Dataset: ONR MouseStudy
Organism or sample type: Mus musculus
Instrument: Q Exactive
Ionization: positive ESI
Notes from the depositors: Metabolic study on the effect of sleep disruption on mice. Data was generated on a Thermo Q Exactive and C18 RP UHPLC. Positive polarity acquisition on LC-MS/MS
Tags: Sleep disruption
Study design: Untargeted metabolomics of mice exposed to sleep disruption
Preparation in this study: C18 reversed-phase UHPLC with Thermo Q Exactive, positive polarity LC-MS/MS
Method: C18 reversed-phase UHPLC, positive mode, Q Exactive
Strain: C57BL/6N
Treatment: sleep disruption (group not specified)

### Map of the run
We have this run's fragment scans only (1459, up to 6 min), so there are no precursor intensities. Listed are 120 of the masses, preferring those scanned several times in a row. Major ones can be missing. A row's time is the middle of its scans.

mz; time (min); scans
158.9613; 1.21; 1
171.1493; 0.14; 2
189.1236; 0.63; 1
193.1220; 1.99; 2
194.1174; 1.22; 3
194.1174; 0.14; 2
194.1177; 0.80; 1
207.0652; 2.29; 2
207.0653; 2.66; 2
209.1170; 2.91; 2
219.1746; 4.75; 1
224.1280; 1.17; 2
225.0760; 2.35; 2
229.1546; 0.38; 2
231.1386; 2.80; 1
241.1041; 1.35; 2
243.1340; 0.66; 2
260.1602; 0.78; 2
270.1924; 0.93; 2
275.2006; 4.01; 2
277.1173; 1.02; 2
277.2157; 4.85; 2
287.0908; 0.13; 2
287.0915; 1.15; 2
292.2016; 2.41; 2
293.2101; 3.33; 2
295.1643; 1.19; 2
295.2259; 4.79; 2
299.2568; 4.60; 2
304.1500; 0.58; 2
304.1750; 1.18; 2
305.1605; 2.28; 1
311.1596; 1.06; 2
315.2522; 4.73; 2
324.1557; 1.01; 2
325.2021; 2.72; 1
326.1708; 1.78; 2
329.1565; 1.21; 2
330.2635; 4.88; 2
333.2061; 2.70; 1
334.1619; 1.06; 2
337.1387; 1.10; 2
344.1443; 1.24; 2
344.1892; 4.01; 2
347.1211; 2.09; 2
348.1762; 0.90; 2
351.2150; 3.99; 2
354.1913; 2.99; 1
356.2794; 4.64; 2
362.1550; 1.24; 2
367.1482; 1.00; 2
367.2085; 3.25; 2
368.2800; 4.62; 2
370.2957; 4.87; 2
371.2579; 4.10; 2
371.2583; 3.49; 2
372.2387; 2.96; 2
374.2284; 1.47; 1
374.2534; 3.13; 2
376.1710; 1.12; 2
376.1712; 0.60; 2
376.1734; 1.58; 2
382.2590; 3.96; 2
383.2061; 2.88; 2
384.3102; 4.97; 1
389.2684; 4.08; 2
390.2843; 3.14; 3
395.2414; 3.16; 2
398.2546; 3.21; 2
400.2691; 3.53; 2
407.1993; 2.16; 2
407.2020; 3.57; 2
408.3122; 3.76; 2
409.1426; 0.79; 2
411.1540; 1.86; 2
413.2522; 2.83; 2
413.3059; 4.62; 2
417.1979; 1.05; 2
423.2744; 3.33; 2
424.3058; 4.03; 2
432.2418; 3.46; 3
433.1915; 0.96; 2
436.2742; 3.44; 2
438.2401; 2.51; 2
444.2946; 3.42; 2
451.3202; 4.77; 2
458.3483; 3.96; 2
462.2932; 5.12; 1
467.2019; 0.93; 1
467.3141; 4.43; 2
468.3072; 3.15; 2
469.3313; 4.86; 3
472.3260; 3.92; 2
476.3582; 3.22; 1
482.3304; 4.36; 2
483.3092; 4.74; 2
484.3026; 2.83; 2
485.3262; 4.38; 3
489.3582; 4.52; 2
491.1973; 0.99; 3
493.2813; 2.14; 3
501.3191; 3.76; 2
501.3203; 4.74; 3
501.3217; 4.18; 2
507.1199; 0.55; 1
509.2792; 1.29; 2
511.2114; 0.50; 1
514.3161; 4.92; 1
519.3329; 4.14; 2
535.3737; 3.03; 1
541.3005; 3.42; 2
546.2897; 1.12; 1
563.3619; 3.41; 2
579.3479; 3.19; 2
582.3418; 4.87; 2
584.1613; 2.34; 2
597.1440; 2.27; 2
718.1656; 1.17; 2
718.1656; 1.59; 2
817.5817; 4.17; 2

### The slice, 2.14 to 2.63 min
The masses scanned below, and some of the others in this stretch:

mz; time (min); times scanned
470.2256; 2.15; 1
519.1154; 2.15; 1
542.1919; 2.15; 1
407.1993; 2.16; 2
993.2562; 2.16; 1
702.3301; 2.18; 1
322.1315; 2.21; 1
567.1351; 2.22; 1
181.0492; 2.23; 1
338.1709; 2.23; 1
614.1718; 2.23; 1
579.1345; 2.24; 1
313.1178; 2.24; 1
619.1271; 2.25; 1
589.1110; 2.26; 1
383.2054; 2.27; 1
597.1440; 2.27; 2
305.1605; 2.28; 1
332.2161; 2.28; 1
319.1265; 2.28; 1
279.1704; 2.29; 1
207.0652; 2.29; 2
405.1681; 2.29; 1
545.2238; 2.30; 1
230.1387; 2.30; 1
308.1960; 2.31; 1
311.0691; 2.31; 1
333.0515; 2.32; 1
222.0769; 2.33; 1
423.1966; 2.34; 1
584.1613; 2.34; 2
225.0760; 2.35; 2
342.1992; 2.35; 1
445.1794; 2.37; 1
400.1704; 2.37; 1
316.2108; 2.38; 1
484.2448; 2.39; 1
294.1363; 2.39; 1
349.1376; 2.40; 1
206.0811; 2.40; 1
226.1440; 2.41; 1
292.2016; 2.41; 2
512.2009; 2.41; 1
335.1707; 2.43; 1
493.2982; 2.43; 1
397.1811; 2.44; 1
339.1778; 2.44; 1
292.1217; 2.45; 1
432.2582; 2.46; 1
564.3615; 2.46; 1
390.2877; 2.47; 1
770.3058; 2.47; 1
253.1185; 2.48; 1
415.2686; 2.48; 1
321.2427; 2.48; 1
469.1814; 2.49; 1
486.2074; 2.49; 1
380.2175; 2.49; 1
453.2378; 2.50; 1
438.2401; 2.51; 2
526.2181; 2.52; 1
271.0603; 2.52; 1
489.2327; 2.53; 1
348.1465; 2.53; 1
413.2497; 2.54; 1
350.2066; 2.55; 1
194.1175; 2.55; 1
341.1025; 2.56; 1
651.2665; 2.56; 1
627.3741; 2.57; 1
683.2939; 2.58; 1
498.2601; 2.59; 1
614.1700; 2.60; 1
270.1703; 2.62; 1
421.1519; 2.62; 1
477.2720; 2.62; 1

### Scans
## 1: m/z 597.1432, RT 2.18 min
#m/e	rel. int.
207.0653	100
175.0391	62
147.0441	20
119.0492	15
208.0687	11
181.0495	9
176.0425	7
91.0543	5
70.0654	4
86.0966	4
Tentative composition C26H29O16+. Class: Organooxygen compounds.
Annotated peaks: 207.0653 C11H11O4+; 181.0495 C9H9O4+; 175.0391 C10H7O3+; 147.0441 C9H7O2+; 119.0492 C8H7O+; 91.0543 C7H7+

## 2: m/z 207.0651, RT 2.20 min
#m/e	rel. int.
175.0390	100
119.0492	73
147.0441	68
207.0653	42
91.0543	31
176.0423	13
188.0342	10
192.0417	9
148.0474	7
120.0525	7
The ion is C11H11O4+. Class: Cinnamic acids and derivatives.
Annotated peaks: 207.0653 precursor; 175.0390 C10H7O3+ loss of CH4O; 147.0441 C9H7O2+ loss of C2H4O2; 119.0492 C8H7O+ loss of C3H4O3; 91.0543 C7H7+

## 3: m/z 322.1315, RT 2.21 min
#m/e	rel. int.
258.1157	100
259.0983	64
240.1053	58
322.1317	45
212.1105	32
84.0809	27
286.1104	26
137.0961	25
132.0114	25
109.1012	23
Likely formula C13H23NO6S ([M+H]+, ion C13H24NO6S+). Class: Carboxylic acids and derivatives.
Annotated peaks: 322.1317 precursor; 286.1104 C13H20NO4S+ loss of 2 H2O; 259.0983 C12H19O4S+ loss of CH5NO2; 258.1157 C12H20NO3S+ loss of CH2O2 + H2O; 240.1053 C12H18NO2S+; 212.1105 C11H18NOS+; 137.0961 C9H13O+; 132.0114 C4H6NO2S+; 109.1012 C8H13+; 84.0809 C5H10N+

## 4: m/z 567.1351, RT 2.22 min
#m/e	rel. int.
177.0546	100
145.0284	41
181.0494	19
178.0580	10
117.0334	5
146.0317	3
Tentative composition C25H27O15+.
Ranked candidates for C25H26O15 [M+H]+: COc1cc(C=CC(=O)OC(C(=O)O)C(O)C(O)C(OC(=O)c2cc(OC)c(O)c(OC)c2)C(=O)O)ccc1O (in silico) 0.13; none of these 0.87
Annotated peaks: 181.0494 C9H9O4+; 177.0546 C10H9O3+; 145.0284 C9H5O2+; 117.0334 C8H5O+

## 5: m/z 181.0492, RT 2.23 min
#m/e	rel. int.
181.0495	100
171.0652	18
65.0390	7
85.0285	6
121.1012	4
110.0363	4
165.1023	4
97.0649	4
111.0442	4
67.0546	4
[M+H-H2O]+ of C9H10O5; best candidate, uncertain: Syringic acid, COc1cc(C(=O)O)cc(OC)c1O.
Ranked candidates for C9H10O5 [M+H-H2O]+: Syringic acid, COc1cc(C(=O)O)cc(OC)c1O 0.55; 3-Hydroxy-4,5-dimethoxybenzoic acid, COc1cc(C(=O)O)cc(O)c1OC 0.05; none of these 0.40
Annotated peaks: 181.0495 precursor; 111.0442 C6H7O2+ loss of C3H2O2; 110.0363 C6H6O2+•; 97.0649 C6H9O+ loss of C3O3; 85.0285 C4H5O2+ loss of C5H4O2; 67.0546 C5H7+; 65.0390 C5H5+

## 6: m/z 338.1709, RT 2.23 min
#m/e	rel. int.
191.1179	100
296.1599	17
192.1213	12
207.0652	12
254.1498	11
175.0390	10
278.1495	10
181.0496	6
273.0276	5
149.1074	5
The ion is C16H24N3O5+. Another ion of the same compound would help confirm this.
Annotated peaks: 296.1599 C14H22N3O4+ loss of C2H2O; 278.1495 C14H20N3O3+ loss of C2H4O2; 254.1498 C12H20N3O3+ loss of C4H4O2; 207.0652 C11H11O4+; 191.1179 C11H15N2O+; 181.0496 C9H9O4+; 175.0390 C10H7O3+; 149.1074 C9H13N2+

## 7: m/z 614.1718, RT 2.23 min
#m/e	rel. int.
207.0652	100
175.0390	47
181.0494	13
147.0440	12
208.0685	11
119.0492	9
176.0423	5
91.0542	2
The ion is C26H32NO16+.
Annotated peaks: 207.0652 C11H11O4+; 181.0494 C9H9O4+; 175.0390 C10H7O3+; 147.0440 C9H7O2+; 119.0492 C8H7O+

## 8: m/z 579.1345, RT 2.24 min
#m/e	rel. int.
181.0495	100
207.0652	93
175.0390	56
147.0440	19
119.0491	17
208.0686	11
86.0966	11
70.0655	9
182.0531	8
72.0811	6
Low-mass fragments fit 86.0966 C5H12N+, 72.0811 C4H10N+, 70.0655 C4H8N+.

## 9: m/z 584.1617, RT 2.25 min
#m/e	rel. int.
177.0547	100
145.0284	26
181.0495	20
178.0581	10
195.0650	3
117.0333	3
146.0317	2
Tentative composition C25H30NO15+.
Ranked candidates for C25H26O15 [M+NH4]+: COc1cc(C=CC(=O)OC(C(=O)O)C(O)C(O)C(OC(=O)c2cc(OC)c(O)c(OC)c2)C(=O)O)ccc1O (in silico) 0.09; COc1cc(C=CC(=O)OC(C(O)C(=O)O)C(O)C(OC(=O)c2cc(OC)c(O)c(OC)c2)C(=O)O)ccc1O (in silico) 0.04; none of these 0.87
Annotated peaks: 181.0495 C9H9O4+; 177.0547 C10H9O3+; 145.0284 C9H5O2+

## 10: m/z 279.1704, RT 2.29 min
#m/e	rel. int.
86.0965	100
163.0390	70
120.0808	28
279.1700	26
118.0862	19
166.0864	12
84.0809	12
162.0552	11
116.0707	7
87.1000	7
Level 3: C15H22N2O3 | [M+H]+ | H-Leu-Phe-OH or isomer | CC(C)CC(N)C(=O)NC(Cc1ccccc1)C(=O)O. Class: Carboxylic acids and derivatives.
Annotated peaks: 279.1700 precursor; 166.0864 C9H12NO2+; 120.0808 C8H10N+; 116.0707 C5H10NO2+; 86.0965 C5H12N+; 84.0809 C5H10N+

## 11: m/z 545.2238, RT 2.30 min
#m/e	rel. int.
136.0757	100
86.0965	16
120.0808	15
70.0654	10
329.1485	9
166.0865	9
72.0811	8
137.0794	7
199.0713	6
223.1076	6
Likely formula C26H32N4O9 ([M+H]+, ion C26H33N4O9+). Class: Polypeptides.
Ranked candidates for C26H32N4O9 [M+H]+: NC(CCC(=O)O)C(=O)NC(CO)C(=O)NC(Cc1ccc(O)cc1)C(=O)NC(Cc1ccccc1)C(=O)O (in silico) 0.21; none of these 0.79
Annotated peaks: 329.1485 C18H21N2O4+; 223.1076 C11H15N2O3+; 199.0713 C8H11N2O4+; 166.0865 C9H12NO2+; 136.0757 C8H10NO+; 120.0808 C8H10N+; 86.0965 C5H12N+; 72.0811 C4H10N+; 70.0654 C4H8N+

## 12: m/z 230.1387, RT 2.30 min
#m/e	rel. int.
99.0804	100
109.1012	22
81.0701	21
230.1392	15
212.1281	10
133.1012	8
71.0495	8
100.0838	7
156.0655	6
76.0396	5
The ion is C11H20NO4+. Class: Carboxylic acids and derivatives.
Annotated peaks: 230.1392 precursor; 212.1281 C11H18NO3+ loss of H2O; 156.0655 C7H10NO3+ loss of C4H10O; 133.1012 C10H13+; 109.1012 C8H13+; 99.0804 C6H11O+; 81.0701 C6H9+; 76.0396 C2H6NO2+; 71.0495 C4H7O+

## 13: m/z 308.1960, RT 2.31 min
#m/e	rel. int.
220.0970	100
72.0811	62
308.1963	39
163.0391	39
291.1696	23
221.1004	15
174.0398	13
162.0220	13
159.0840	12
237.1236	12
The ion is C16H26N3O3+.
Annotated peaks: 308.1963 precursor; 291.1696 C16H23N2O3+ loss of NH3; 237.1236 C12H17N2O3+ loss of C4H9N; 220.0970 C12H14NO3+ loss of C4H12N2; 163.0391 C9H7O3+; 72.0811 C4H10N+

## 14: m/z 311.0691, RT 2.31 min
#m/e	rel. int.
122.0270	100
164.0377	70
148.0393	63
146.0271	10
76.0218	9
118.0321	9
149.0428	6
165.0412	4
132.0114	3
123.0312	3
Likely formula C13H14N2O5S ([M+H]+, ion C13H15N2O5S+). Class: Carboxylic acids and derivatives.
Annotated peaks: 164.0377 C5H10NO3S+; 148.0393 C8H6NO2+; 146.0271 C5H8NO2S+; 122.0270 C3H8NO2S+; 118.0321 C4H8NOS+; 76.0218 C2H6NS+

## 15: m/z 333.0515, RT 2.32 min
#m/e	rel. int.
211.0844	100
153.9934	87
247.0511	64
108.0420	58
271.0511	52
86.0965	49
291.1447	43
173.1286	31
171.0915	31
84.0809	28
Comes out with scan 14, and together they fit one molecule, C13H14N2O5S, as [M+H]+ there and [M+Na]+ here. So this ion is probably C13H14N2NaO5S+.
Annotated peaks: 271.0511 C12H12N2NaO2S+ loss of CH2O3; 247.0511 C10H12N2NaO2S+ loss of C3H2O3; 211.0844 C11H12N2NaO+; 171.0915 C11H11N2+; 153.9934 C4H5NNaO2S+; 108.0420 C4H7NNaO+; 84.0809 C5H10N+

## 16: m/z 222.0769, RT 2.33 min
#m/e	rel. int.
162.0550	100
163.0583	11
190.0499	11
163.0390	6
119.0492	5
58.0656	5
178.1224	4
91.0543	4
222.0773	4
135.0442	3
Likely formula C11H11NO4 ([M+H]+, ion C11H12NO4+).
Ranked candidates for C11H11NO4 [M+H]+: Methyl 5-hydroxyoxindole-3-acetate, COC(=O)CC1C(=O)Nc2ccc(O)cc21 0.12; none of these 0.88
Annotated peaks: 222.0773 precursor; 190.0499 C10H8NO3+ loss of CH4O; 163.0390 C9H7O3+ loss of C2H5NO; 162.0550 C9H8NO2+ loss of C2H4O2; 119.0492 C8H7O+; 91.0543 C7H7+; 58.0656 C3H8N+

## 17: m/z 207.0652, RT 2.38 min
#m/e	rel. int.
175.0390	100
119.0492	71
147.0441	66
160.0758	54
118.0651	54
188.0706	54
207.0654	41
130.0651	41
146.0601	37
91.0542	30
Likely formula C11H10O4 ([M+H]+, ion C11H11O4+).

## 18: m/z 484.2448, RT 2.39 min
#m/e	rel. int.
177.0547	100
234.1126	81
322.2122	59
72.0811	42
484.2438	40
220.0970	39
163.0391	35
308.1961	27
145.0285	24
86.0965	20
The ion is C26H34N3O6+.
Annotated peaks: 484.2438 precursor; 322.2122 C17H28N3O3+; 308.1961 C16H26N3O3+; 234.1126 C13H16NO3+; 220.0970 C12H14NO3+; 177.0547 C10H9O3+; 163.0391 C9H7O3+; 145.0285 C9H5O2+; 86.0965 C5H12N+; 72.0811 C4H10N+

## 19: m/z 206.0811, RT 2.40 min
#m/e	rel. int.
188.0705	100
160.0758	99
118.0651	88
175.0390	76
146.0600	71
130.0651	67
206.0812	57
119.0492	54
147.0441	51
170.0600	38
C11H11NO3, [M+H]+: Indolelactic acid or an isomer (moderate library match). c12ccccc1c(CC(O)C(=O)O)c[nH]2.
Annotated peaks: 206.0812 precursor; 188.0705 C11H10NO2+ loss of H2O; 170.0600 C11H8NO+ loss of 2 H2O; 160.0758 C10H10NO+ loss of CH2O2; 146.0600 C9H8NO+ loss of C2H4O2; 130.0651 C9H8N+ loss of C2H4O3; 118.0651 C8H8N+ loss of C3H4O3

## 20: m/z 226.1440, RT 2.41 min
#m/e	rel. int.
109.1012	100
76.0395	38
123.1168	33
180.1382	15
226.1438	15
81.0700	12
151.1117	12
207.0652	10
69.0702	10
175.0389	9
The ion is C12H20NO3+. Class: Carboxylic acids and derivatives.
Annotated peaks: 226.1438 precursor; 180.1382 C11H18NO+ loss of CH2O2; 151.1117 C10H15O+ loss of C2H5NO2; 123.1168 C9H15+; 109.1012 C8H13+; 81.0700 C6H9+; 76.0395 C2H6NO2+; 69.0702 C5H9+

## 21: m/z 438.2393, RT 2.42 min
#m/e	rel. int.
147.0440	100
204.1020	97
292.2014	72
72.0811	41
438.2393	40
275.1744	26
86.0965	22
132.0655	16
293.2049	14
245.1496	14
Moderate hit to Dicoumaroyl Spermidine, O=C(C=Cc1ccc(O)cc1)NCCCCNCCCNC(=O)C=Cc1ccc(O)cc1; C25H31N3O4 as [M+H]+. The formula is firmer than the structure. (Benzene and substituted derivatives).
Annotated peaks: 438.2393 precursor; 292.2014 C16H26N3O2+; 275.1744 C16H23N2O2+; 204.1020 C12H14NO2+; 147.0440 C9H7O2+; 72.0811 C4H10N+

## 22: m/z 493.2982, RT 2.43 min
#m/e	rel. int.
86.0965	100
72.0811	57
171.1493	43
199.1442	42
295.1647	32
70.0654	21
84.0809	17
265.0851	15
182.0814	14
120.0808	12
Likely formula C25H40N4O6 ([M+H]+, ion C25H41N4O6+).
Ranked candidates for C25H40N4O6 [M+H]+: CCC(C)C(NC(=O)C(NC(=O)C(N)C(C)C)C(C)C)C(=O)NC(Cc1ccc(O)cc1)C(=O)O (in silico) 0.13; CC(C)CC(NC(=O)C(NC(=O)C(N)C(C)C)C(C)C)C(=O)NC(Cc1ccc(O)cc1)C(=O)O (in silico) 0.04; none of these 0.83
Annotated peaks: 295.1647 C15H23N2O4+; 265.0851 C17H13O3+; 199.1442 C10H19N2O2+; 182.0814 C9H12NO3+; 171.1493 C9H19N2O+; 120.0808 C8H10N+; 86.0965 C5H12N+; 84.0809 C5H10N+; 72.0811 C4H10N+; 70.0654 C4H8N+

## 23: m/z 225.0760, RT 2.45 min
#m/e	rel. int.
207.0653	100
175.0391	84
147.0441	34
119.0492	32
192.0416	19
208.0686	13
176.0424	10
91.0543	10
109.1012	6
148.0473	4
Putatively Sinapic acid (C11H12O5, [M+H]+): COc1cc(C=CC(=O)O)cc(OC)c1O. Class: Phenylpropanoids and polyketides > Cinnamic acids and derivatives.
Annotated peaks: 207.0653 C11H11O4+ loss of H2O; 192.0416 C10H8O4+•; 175.0391 C10H7O3+; 147.0441 C9H7O2+ coumaroyl acylium; 119.0492 C8H7O+; 91.0543 C7H7+ benzyl/tropylium

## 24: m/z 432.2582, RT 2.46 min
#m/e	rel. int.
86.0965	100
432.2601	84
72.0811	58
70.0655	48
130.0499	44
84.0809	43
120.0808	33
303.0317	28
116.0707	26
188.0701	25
Low-mass fragments fit 130.0499 C5H8NO3+, 120.0808 C8H10N+, 116.0707 C5H10NO2+, 86.0965 C5H12N+, 84.0809 C5H10N+, 72.0811 C4H10N+, 70.0655 C4H8N+. Possible markers: 120.0808 (phenylalanine immonium), 86.0965 (leucine or isoleucine immonium), 84.0809 (lysine or pipecolate immonium).

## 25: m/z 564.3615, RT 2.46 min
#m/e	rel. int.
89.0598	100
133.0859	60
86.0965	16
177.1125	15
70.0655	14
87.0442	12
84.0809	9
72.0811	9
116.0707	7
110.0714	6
The ion is C24H54NO13+. Class: Organooxygen compounds.
Annotated peaks: 177.1125 C8H17O4+; 133.0859 C6H13O3+; 89.0598 C4H9O2+; 87.0442 C4H7O2+

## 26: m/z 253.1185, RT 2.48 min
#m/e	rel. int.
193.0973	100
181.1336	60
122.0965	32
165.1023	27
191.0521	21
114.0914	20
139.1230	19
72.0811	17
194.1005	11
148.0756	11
Likely formula C12H16N2O4 ([M+H]+, ion C12H17N2O4+).
Ranked candidates for C12H16N2O4 [M+H]+: CC(=O)NCCCCn1c(C=O)ccc1C(=O)O (in silico) 0.22; none of these 0.78
Annotated peaks: 193.0973 C10H13N2O2+ loss of C2H4O2; 181.1336 C10H17N2O+ loss of C2O3; 165.1023 C9H13N2O+ loss of C3H4O3; 148.0756 C9H10NO+; 139.1230 C8H15N2+; 122.0965 C8H12N+; 114.0914 C6H12NO+; 72.0811 C4H10N+

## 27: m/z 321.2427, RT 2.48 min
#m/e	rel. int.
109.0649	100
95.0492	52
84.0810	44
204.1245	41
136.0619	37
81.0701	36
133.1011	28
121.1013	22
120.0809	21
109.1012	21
Low-mass fragments fit 133.1011 C10H13+, 120.0809 C8H10N+, 109.1012 C8H13+, 84.0810 C5H10N+, 81.0701 C6H9+. Possible markers: 120.0809 (phenylalanine immonium), 84.0810 (lysine or pipecolate immonium).

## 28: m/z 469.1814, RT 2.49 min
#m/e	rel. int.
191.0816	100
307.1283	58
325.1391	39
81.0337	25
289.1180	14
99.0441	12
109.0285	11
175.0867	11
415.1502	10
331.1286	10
Tentative composition C21H29N2O10+.
Annotated peaks: 415.1502 C21H23N2O7+ loss of 3 H2O; 331.1286 C17H19N2O5+; 325.1391 C15H21N2O6+; 307.1283 C15H19N2O5+; 289.1180 C15H17N2O4+; 191.0816 C10H11N2O2+; 175.0867 C10H11N2O+; 109.0285 C6H5O2+; 99.0441 C5H7O2+; 81.0337 C5H5O+

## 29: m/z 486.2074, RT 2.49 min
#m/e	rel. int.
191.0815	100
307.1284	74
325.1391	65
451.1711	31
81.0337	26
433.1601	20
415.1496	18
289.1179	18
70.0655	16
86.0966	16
Likely formula C21H28N2O10 ([M+NH4]+, ion C21H32N3O10+).
Annotated peaks: 451.1711 C21H27N2O9+ loss of H2O + NH3; 433.1601 C21H25N2O8+ loss of 2 H2O + NH3; 415.1496 C21H23N2O7+; 325.1391 C15H21N2O6+; 307.1284 C15H19N2O5+; 289.1179 C15H17N2O4+; 191.0815 C10H11N2O2+; 86.0966 C5H12N+; 81.0337 C5H5O+; 70.0655 C4H8N+

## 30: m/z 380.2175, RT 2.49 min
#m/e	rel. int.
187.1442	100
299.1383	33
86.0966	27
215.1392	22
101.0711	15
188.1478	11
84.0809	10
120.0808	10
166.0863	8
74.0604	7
Likely formula C19H29N3O5 ([M+H]+, ion C19H30N3O5+). Class: Polypeptides.
Ranked candidates for C19H29N3O5 [M+H]+: Thr-Ile-Phe, CCC(C)C(NC(=O)C(N)C(C)O)C(=O)NC(Cc1ccccc1)C(=O)O 0.44; Thr-Leu-Phe, CC(C)CC(NC(=O)C(N)C(C)O)C(=O)NC(Cc1ccccc1)C(=O)O 0.07; none of these 0.49
Annotated peaks: 299.1383 C17H19N2O3+; 215.1392 C10H19N2O3+; 187.1442 C9H19N2O2+; 166.0863 C9H12NO2+; 120.0808 C8H10N+; 101.0711 C4H9N2O+; 86.0966 C5H12N+; 84.0809 C5H10N+; 74.0604 C3H8NO+

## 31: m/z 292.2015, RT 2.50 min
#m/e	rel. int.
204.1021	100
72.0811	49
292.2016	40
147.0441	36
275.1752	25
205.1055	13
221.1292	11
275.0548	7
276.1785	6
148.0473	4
Level 3: related to the [M+H]+ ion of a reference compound, NCCCCNCCCNC(=O)C=Cc1ccccc1, with +O (+15.9949 Da). Ion C16H26N3O2+, neutral C16H25N3O2. Probably an extra oxygen (hydroxylated or oxidized form); the site is not known.
Annotated peaks: 292.2016 precursor; 275.1752 C16H23N2O2+ loss of NH3; 221.1292 C12H17N2O2+ loss of C4H9N; 204.1021 C12H14NO2+ loss of C4H12N2; 147.0441 C9H7O2+; 72.0811 C4H10N+

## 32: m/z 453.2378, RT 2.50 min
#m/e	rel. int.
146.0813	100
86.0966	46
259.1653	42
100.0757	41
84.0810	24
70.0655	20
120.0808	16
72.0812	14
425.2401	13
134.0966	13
Low-mass fragments fit 146.0813 C6H12NO3+, 134.0966 C9H12N+, 120.0808 C8H10N+, 86.0966 C5H12N+, 84.0810 C5H10N+, 72.0812 C4H10N+, 70.0655 C4H8N+. Possible markers: 120.0808 (phenylalanine immonium), 86.0966 (leucine or isoleucine immonium), 84.0810 (lysine or pipecolate immonium).

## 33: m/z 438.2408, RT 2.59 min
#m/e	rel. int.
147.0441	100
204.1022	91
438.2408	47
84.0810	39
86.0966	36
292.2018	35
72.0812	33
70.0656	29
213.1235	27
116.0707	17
Likely Dicoumaroyl Spermidine, O=C(C=Cc1ccc(O)cc1)NCCCCNCCCNC(=O)C=Cc1ccc(O)cc1 or a close isomer (C25H31N3O4, [M+H]+).
Ranked candidates for C25H31N3O4 [M+H]+: Dicoumaroyl Spermidine, O=C(C=Cc1ccc(O)cc1)NCCCCNCCCNC(=O)C=Cc1ccc(O)cc1 0.40; O=C1CC(c2ccc(O)cc2)NCCCN(C(=O)C=Cc2ccc(O)cc2)CCCCN1 0.10; none of these 0.50
Annotated peaks: 438.2408 precursor; 292.2018 C16H26N3O2+; 213.1235 C10H17N2O3+; 204.1022 C12H14NO2+; 147.0441 C9H7O2+; 116.0707 C5H10NO2+; 86.0966 C5H12N+; 84.0810 C5H10N+; 72.0812 C4H10N+; 70.0656 C4H8N+

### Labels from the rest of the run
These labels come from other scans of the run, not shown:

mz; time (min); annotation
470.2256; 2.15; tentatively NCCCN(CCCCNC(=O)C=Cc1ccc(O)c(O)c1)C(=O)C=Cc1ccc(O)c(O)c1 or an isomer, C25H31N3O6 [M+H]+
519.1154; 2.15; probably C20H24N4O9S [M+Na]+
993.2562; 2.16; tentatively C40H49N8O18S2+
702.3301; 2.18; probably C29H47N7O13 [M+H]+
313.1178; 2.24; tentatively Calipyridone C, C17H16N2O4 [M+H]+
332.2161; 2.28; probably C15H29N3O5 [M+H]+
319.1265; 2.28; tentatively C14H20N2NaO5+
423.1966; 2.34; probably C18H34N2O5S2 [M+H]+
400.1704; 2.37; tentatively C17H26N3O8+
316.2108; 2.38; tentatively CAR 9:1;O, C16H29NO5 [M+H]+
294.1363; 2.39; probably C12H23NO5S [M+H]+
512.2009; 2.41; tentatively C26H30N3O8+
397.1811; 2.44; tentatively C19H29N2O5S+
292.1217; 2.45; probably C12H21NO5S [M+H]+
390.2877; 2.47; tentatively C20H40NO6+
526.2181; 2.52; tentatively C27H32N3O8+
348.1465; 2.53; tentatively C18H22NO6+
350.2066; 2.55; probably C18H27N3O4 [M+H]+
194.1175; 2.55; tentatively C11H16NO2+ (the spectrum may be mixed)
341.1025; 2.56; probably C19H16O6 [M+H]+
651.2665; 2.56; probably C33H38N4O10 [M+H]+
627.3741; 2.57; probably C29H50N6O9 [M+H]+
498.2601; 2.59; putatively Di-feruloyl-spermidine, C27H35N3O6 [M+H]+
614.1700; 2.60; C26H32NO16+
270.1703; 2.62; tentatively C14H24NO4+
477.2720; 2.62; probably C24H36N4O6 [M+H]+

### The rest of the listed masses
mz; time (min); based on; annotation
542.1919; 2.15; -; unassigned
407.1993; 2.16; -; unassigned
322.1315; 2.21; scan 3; probably C13H23NO6S [M+H]+
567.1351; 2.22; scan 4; tentatively C25H27O15+
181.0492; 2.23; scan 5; tentatively Syringic acid, C9H10O5 [M+H-H2O]+
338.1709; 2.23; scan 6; probably C16H24N3O5+
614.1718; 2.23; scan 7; C26H32NO16+
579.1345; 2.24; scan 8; unassigned
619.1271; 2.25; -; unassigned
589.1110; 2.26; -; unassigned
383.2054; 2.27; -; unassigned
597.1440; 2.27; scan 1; tentatively C26H29O16+
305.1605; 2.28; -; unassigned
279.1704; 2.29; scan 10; tentatively H-Leu-Phe-OH or an isomer, C15H22N2O3 [M+H]+
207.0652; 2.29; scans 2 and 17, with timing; probably [M+H-H2O]+ of the molecule that gives 225.0760 (putatively Sinapic acid)
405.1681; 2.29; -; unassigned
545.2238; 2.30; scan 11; probably C26H32N4O9 [M+H]+
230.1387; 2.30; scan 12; C11H20NO4+
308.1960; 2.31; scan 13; C16H26N3O3+
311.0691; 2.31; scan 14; probably C13H14N2O5S [M+H]+
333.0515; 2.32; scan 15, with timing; probably [M+Na]+ of the molecule that gives 311.0691 (C13H14N2O5S)
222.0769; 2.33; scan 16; probably C11H11NO4 [M+H]+
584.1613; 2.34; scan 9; tentatively C25H30NO15+
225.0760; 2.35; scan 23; putatively Sinapic acid, C11H12O5 [M+H]+
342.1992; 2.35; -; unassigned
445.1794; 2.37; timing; probably [M+Na]+ of the molecule that gives 423.1966 (C18H34N2O5S2)
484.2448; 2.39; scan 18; C26H34N3O6+
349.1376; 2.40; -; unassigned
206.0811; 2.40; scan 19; tentatively Indolelactic acid or an isomer, C11H11NO3 [M+H]+
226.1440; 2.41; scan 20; C12H20NO3+
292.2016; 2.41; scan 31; probably C16H25N3O2 [M+H]+
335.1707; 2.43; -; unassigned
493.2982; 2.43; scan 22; probably C25H40N4O6 [M+H]+
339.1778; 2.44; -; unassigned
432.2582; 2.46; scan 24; unassigned
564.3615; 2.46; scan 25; C24H54NO13+
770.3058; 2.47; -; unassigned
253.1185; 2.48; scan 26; probably C12H16N2O4 [M+H]+
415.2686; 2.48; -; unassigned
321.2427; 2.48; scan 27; unassigned
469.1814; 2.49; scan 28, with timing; probably [M+H]+ of the molecule that gives 486.2074 (C21H28N2O10)
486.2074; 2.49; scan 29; probably C21H28N2O10 [M+NH4]+
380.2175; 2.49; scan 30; probably C19H29N3O5 [M+H]+
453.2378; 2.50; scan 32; unassigned
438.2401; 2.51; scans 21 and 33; likely Dicoumaroyl Spermidine or an isomer, C25H31N3O4 [M+H]+
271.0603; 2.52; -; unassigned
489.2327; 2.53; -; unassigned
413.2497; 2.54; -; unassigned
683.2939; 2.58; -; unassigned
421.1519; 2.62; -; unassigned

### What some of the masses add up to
- At 2.31 min, 2 masses probably come from one molecule, C13H14N2O5S: 311.0691 [M+H]+ and 333.0515 [M+Na]+.
- At 2.34 min, 2 masses probably come from one molecule, C18H34N2O5S2: 423.1966 [M+H]+ and 445.1794 [M+Na]+.
- At 2.35 min, 2 masses probably come from one molecule, putatively Sinapic acid (C11H12O5): 225.0760 [M+H]+ and 207.0652 [M+H-H2O]+.
- At 2.49 min, 2 masses probably come from one molecule, C21H28N2O10: 486.2074 [M+NH4]+ and 469.1814 [M+H]+.